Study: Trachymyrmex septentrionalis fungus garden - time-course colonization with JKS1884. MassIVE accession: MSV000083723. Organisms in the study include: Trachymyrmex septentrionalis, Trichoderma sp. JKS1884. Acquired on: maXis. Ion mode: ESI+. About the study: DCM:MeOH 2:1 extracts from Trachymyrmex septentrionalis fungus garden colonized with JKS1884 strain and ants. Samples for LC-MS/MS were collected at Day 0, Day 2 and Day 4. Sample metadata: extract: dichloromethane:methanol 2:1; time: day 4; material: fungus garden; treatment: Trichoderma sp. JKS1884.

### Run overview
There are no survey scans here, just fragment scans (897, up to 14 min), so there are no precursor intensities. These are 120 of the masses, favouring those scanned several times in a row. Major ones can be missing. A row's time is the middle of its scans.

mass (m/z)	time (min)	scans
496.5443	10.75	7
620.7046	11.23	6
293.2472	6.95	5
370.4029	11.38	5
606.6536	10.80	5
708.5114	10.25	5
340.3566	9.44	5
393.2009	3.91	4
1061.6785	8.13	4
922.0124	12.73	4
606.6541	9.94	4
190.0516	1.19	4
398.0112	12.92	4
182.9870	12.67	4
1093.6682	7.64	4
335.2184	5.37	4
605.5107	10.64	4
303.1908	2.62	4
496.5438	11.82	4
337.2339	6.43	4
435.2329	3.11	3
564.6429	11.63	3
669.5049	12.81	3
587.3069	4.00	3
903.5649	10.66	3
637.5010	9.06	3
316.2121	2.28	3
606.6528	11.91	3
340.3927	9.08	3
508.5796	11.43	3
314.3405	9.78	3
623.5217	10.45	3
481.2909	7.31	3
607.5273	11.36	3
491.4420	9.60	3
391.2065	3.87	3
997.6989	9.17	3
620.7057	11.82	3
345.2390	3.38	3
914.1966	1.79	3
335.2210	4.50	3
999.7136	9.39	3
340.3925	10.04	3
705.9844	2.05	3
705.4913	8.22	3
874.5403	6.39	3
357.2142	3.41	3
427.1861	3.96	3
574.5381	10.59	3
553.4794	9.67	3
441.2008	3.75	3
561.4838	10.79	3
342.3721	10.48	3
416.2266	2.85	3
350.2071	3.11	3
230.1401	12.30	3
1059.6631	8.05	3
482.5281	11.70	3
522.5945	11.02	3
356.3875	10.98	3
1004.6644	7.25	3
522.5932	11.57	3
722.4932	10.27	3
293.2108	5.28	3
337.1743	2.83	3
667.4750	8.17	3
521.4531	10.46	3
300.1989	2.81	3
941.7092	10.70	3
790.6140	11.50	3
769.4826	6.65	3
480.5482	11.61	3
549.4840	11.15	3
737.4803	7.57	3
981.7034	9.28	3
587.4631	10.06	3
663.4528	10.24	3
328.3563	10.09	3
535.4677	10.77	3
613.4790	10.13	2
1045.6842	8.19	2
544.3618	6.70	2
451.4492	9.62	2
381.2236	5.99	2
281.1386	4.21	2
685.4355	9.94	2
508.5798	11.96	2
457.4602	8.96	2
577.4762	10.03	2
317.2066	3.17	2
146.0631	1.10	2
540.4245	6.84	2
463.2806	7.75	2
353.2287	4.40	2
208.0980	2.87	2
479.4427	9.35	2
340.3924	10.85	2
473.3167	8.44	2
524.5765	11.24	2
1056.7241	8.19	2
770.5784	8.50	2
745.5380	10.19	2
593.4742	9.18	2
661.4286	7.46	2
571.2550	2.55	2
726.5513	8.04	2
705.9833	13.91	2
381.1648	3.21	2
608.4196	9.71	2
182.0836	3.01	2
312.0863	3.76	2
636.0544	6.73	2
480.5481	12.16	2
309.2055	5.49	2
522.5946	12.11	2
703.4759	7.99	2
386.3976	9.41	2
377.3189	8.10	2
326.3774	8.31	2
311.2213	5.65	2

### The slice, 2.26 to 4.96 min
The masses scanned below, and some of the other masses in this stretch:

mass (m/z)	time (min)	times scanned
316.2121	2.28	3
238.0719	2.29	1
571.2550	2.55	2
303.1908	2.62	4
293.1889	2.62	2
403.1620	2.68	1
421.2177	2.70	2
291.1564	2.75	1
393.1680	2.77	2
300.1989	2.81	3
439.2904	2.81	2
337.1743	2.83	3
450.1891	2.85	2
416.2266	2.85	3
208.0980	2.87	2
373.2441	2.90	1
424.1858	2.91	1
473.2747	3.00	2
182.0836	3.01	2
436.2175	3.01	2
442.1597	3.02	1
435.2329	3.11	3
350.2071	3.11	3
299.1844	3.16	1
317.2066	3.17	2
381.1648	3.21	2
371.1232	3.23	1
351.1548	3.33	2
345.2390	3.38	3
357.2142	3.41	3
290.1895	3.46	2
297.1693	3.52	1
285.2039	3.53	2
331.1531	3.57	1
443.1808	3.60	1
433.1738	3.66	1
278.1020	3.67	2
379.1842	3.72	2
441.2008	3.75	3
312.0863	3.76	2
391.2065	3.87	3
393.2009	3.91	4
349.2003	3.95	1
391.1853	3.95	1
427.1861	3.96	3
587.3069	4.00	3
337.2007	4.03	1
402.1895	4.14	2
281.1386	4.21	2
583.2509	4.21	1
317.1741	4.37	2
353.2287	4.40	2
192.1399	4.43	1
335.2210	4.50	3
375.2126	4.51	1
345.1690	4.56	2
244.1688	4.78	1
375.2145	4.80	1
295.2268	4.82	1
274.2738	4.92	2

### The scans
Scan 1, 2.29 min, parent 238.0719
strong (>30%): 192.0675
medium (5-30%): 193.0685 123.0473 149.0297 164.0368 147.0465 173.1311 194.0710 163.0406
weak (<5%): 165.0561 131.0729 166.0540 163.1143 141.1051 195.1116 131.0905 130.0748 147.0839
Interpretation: Likely formula C11H11NO5 ([M+H]+, ion C11H12NO5+). This scan alone may not settle the call. Estimated probability 0.89.
Peak assignments: m/z 192.0675 C10H10NO3+ loss of CH2O2; m/z 165.0561 C9H9O3+ loss of C2H3NO2; m/z 163.0406 C9H7O3+ loss of C2H5NO2

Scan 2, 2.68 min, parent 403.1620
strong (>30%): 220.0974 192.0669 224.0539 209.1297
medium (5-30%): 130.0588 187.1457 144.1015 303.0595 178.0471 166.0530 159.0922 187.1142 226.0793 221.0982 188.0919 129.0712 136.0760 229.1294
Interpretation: Low-mass fragments fit 159.0922 C10H11N2+, 129.0712 C10H9+.

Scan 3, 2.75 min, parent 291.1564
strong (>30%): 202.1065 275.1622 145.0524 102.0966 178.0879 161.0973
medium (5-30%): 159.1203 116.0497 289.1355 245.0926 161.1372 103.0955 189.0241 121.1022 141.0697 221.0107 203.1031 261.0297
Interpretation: Low-mass fragments fit 121.1022 C9H13+, 116.0497 C8H6N+.

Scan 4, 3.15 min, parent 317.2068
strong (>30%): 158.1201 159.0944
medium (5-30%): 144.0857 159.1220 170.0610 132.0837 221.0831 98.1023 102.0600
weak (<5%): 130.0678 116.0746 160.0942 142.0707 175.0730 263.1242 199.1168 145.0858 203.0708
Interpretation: The ion is C15H29N2O5+. This scan alone may not settle the call. Much of the strong signal is not assigned to this ion.

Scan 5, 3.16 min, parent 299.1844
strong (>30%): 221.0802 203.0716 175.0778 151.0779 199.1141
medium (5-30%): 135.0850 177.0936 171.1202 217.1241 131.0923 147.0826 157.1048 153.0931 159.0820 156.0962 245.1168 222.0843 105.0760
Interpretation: Ion formula probably C16H27O5+. Much of the strong signal is not assigned to this ion.

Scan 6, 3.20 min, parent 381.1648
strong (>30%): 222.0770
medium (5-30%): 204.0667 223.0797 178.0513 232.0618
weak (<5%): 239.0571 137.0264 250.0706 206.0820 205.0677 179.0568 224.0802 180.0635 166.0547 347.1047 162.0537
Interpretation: Likely formula C18H24N2O7 ([M+H]+, ion C18H25N2O7+). Estimated probability 0.81. Likely class: Carboxylic acids and derivatives.
Peak assignments: m/z 232.0618 C12H10NO4+; m/z 222.0770 C11H12NO4+; m/z 204.0667 C11H10NO3+; m/z 178.0513 C9H8NO3+

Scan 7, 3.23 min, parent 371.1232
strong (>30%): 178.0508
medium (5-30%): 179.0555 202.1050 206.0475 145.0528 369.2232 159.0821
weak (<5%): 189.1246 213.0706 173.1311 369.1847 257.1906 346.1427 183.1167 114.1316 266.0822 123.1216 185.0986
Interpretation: Ion formula probably C19H19N2O6+. Estimated probability 0.60.
Peak assignments: m/z 213.0706 C17H9+; m/z 178.0508 C9H8NO3+; m/z 159.0821 C11H11O+

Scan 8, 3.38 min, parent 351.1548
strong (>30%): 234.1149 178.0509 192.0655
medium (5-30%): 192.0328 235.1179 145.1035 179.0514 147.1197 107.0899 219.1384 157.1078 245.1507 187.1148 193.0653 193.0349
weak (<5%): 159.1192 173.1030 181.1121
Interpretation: Ion formula probably C17H23N2O6+. This scan alone may not settle the call. Estimated probability 0.72.
Peak assignments: m/z 234.1149 C13H16NO3+; m/z 219.1384 C14H19O2+; m/z 193.0653 C14H9O+; m/z 192.0655 C10H10NO3+; m/z 178.0509 C9H8NO3+

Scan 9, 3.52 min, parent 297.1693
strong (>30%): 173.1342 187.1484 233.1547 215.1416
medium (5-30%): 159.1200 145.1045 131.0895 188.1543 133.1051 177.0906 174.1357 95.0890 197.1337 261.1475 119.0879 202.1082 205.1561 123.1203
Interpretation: Ion formula probably C16H25O5+. This scan alone may not settle the call.

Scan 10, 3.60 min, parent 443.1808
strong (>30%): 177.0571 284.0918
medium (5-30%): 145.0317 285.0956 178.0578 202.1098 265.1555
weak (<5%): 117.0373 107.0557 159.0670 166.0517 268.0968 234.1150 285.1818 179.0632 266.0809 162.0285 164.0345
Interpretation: Ion formula probably C23H27N2O7+. Estimated probability 0.73.
Peak assignments: m/z 284.0918 C16H14NO4+; m/z 265.1555 C14H21N2O3+; m/z 177.0571 C13H7N+•

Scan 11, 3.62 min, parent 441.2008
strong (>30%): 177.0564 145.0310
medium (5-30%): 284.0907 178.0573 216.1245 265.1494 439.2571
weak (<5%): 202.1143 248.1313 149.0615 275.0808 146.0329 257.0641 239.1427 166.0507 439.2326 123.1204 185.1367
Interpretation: Tentatively Diferuloyl putrescine, COc1cc(C=CC(=O)NCCCCNC(=O)C=Cc2ccc(O)c(OC)c2)ccc1O or a related isomer (C24H28N2O6, [M+H]+). This scan alone may not settle the call. Estimated probability 0.54.
Peak assignments: m/z 216.1245 C10H18NO4+; m/z 177.0564 C10H9O3+
Chance of each structure for C24H28N2O6 [M+H]+: Diferuloyl putrescine, COc1cc(C=CC(=O)NCCCCNC(=O)C=Cc2ccc(O)c(OC)c2)ccc1O (0.35); not listed (0.65)

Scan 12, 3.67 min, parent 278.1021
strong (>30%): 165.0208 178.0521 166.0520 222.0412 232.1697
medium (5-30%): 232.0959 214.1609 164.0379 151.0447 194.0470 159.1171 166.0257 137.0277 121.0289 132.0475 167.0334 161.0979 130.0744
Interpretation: Ion formula probably C14H16NO5+. This scan alone may not settle the call. Much of the strong signal is not assigned to this ion.

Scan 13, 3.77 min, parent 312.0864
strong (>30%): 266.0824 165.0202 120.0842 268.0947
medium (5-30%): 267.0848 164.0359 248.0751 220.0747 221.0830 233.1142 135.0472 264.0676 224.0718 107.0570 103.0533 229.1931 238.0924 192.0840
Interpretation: Likely formula C17H13NO5 ([M+H]+, ion C17H14NO5+). This scan alone may not settle the call. Estimated probability 0.77.
Peak assignments: m/z 266.0824 C16H12NO3+ loss of CH2O2; m/z 264.0676 C16H10NO3+ loss of CH4O2; m/z 224.0718 C14H10NO2+ loss of C3H4O3; m/z 165.0202 C8H5O4+; m/z 164.0359 C8H6NO3+
Chance of each structure for C17H13NO5 [M+H]+: Phthalyltyrosine, O=C(O)C(Cc1ccc(O)cc1)N1C(=O)c2ccccc2C1=O (0.15); not listed (0.85)

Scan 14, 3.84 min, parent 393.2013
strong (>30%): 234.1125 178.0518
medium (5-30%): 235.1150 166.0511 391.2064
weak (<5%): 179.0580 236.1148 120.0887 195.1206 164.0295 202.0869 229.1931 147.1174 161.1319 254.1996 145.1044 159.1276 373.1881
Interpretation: Ion formula probably C20H29N2O6+. Estimated probability 0.66.
Peak assignments: m/z 234.1125 C13H16NO3+; m/z 178.0518 C9H8NO3+; m/z 166.0511 C8H8NO3+

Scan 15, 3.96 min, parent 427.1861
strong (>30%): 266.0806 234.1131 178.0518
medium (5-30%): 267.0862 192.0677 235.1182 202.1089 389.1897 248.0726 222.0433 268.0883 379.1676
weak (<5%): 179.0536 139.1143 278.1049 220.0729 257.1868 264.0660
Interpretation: Likely formula C23H26N2O6 ([M+H]+, ion C23H27N2O6+). This scan alone may not settle the call. Estimated probability 0.74.
Peak assignments: m/z 379.1676 C22H23N2O4+ loss of CH4O2; m/z 266.0806 C13H14O6+•; m/z 248.0726 C16H10NO2+; m/z 234.1131 C13H16NO3+; m/z 202.1089 C9H16NO4+; m/z 192.0677 C10H10NO3+; m/z 178.0518 C9H8NO3+

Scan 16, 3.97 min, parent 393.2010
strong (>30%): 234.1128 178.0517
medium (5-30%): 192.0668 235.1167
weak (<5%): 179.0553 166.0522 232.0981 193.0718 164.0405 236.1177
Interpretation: Ion formula probably C20H29N2O6+. Estimated probability 0.66.
Peak assignments: m/z 234.1128 C13H16NO3+; m/z 192.0668 C10H10NO3+; m/z 178.0517 C9H8NO3+

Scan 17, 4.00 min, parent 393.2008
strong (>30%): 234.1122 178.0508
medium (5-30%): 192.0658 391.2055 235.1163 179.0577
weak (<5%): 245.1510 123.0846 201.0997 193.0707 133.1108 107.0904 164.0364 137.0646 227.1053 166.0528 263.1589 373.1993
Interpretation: Ion formula probably C20H29N2O6+. Estimated probability 0.66.
Peak assignments: m/z 234.1122 C13H16NO3+; m/z 192.0658 C10H10NO3+; m/z 178.0508 C9H8NO3+

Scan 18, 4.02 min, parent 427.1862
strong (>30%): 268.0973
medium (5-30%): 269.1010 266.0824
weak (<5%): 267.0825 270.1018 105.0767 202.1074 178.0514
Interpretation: Ion formula probably C23H27N2O6+. Estimated probability 0.68.
Peak assignments: m/z 268.0973 C16H14NO3+; m/z 266.0824 C16H12NO3+

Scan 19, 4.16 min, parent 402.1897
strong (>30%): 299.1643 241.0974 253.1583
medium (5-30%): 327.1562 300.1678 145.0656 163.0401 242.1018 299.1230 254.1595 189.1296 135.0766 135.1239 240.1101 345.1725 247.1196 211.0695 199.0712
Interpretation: Ion formula probably C22H28NO6+. Estimated probability 0.60.
Peak assignments: m/z 345.1725 C20H25O5+ loss of C2H3NO; m/z 299.1643 C19H23O3+; m/z 253.1583 C18H21O+; m/z 247.1196 C11H19O6+; m/z 189.1296 C13H17O+; m/z 163.0401 C9H7O3+; m/z 145.0656 C10H9O+

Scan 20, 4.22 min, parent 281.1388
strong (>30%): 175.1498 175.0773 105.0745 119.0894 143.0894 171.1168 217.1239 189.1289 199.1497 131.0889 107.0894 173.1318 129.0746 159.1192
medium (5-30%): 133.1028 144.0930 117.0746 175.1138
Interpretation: Likely formula C15H20O5 ([M+H]+, ion C15H21O5+).

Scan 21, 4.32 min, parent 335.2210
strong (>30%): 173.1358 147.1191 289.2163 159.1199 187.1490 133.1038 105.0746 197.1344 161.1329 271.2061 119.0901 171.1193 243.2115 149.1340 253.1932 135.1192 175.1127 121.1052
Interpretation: The ion is C20H31O4+. This scan alone may not settle the call. Much of the strong signal is not assigned to this ion.

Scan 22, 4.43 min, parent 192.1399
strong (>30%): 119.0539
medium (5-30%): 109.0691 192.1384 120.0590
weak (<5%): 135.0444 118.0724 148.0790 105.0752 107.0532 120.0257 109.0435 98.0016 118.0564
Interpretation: Ranked ion formulas (unconfirmed): C9H22NOS+ 0.18.

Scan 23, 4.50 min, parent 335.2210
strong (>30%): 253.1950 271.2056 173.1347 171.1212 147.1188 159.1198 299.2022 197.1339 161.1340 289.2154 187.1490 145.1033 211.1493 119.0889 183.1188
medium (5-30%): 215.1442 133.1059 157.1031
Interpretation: The ion is C20H31O4+. This ion alone may not settle the call. Much of the strong signal is not assigned to this ion.

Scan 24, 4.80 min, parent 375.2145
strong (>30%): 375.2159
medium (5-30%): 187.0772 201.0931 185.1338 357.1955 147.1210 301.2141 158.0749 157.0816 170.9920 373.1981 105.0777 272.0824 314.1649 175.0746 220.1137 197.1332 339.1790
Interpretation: Ion formula probably C20H32NaO5+. This scan alone may not settle the call.

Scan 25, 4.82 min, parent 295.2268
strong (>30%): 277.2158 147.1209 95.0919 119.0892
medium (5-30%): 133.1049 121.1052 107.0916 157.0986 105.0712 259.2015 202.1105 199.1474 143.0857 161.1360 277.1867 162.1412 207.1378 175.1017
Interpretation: The ion is C18H31O3+. Much of the strong signal is not assigned to this ion.

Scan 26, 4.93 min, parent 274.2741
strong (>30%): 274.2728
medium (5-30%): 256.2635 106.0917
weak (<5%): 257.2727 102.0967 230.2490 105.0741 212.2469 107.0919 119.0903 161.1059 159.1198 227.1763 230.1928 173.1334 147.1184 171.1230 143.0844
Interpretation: Unassigned.

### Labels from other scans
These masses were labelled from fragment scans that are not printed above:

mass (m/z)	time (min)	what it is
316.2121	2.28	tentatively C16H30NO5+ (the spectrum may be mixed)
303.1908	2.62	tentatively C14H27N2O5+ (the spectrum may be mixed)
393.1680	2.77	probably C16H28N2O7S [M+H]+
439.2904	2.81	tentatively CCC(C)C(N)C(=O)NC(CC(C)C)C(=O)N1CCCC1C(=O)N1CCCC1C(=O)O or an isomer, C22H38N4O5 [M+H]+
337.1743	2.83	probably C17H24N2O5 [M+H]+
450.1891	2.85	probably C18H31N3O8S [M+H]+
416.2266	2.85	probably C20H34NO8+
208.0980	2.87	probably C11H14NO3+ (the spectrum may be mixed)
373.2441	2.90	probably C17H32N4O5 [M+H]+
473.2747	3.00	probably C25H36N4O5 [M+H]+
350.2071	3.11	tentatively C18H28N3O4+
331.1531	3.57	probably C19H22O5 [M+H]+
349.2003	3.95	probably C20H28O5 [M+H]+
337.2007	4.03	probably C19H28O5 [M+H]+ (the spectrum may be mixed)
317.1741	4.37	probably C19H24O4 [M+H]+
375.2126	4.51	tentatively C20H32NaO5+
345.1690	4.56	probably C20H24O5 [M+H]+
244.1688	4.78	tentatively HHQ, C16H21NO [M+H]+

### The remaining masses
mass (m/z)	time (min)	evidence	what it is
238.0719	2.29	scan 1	probably C11H11NO5 [M+H]+
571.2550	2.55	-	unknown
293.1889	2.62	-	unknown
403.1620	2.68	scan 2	unknown
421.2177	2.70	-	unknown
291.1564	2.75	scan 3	unknown
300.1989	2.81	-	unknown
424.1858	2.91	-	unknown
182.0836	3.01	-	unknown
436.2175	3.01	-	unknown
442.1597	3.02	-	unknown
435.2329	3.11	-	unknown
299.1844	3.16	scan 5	tentatively C16H27O5+ (the spectrum may be mixed)
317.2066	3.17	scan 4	probably C15H29N2O5+ (the spectrum may be mixed)
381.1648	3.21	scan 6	probably C18H24N2O7 [M+H]+
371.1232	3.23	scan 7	tentatively C19H19N2O6+
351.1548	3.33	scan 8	tentatively C17H23N2O6+
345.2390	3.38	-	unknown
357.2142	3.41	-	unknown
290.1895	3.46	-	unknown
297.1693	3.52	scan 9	tentatively C16H25O5+
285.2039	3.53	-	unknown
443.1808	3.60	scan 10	tentatively C23H27N2O7+
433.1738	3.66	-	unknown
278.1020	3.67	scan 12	tentatively C14H16NO5+ (the spectrum may be mixed)
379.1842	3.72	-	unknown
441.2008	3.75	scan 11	tentatively Diferuloyl putrescine or an isomer, C24H28N2O6 [M+H]+
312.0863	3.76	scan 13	probably C17H13NO5 [M+H]+
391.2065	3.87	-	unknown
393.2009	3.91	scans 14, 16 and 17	tentatively C20H29N2O6+
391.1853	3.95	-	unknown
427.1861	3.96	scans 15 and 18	probably C23H26N2O6 [M+H]+
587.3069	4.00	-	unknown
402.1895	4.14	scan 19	tentatively C22H28NO6+
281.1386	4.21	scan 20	probably C15H20O5 [M+H]+
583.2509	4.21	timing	probably [2M+Na]+ of the molecule that gives 281.1386 (C15H20O5)
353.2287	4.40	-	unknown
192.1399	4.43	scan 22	unknown
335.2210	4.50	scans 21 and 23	probably C20H31O4+ (the spectrum may be mixed)
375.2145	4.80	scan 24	tentatively C20H32NaO5+
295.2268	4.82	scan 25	probably C18H31O3+ (the spectrum may be mixed)
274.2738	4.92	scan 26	unknown

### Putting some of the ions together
- At 4.21 min, 2 masses probably come from one molecule, C15H20O5: 281.1386 [M+H]+ and 583.2509 [2M+Na]+.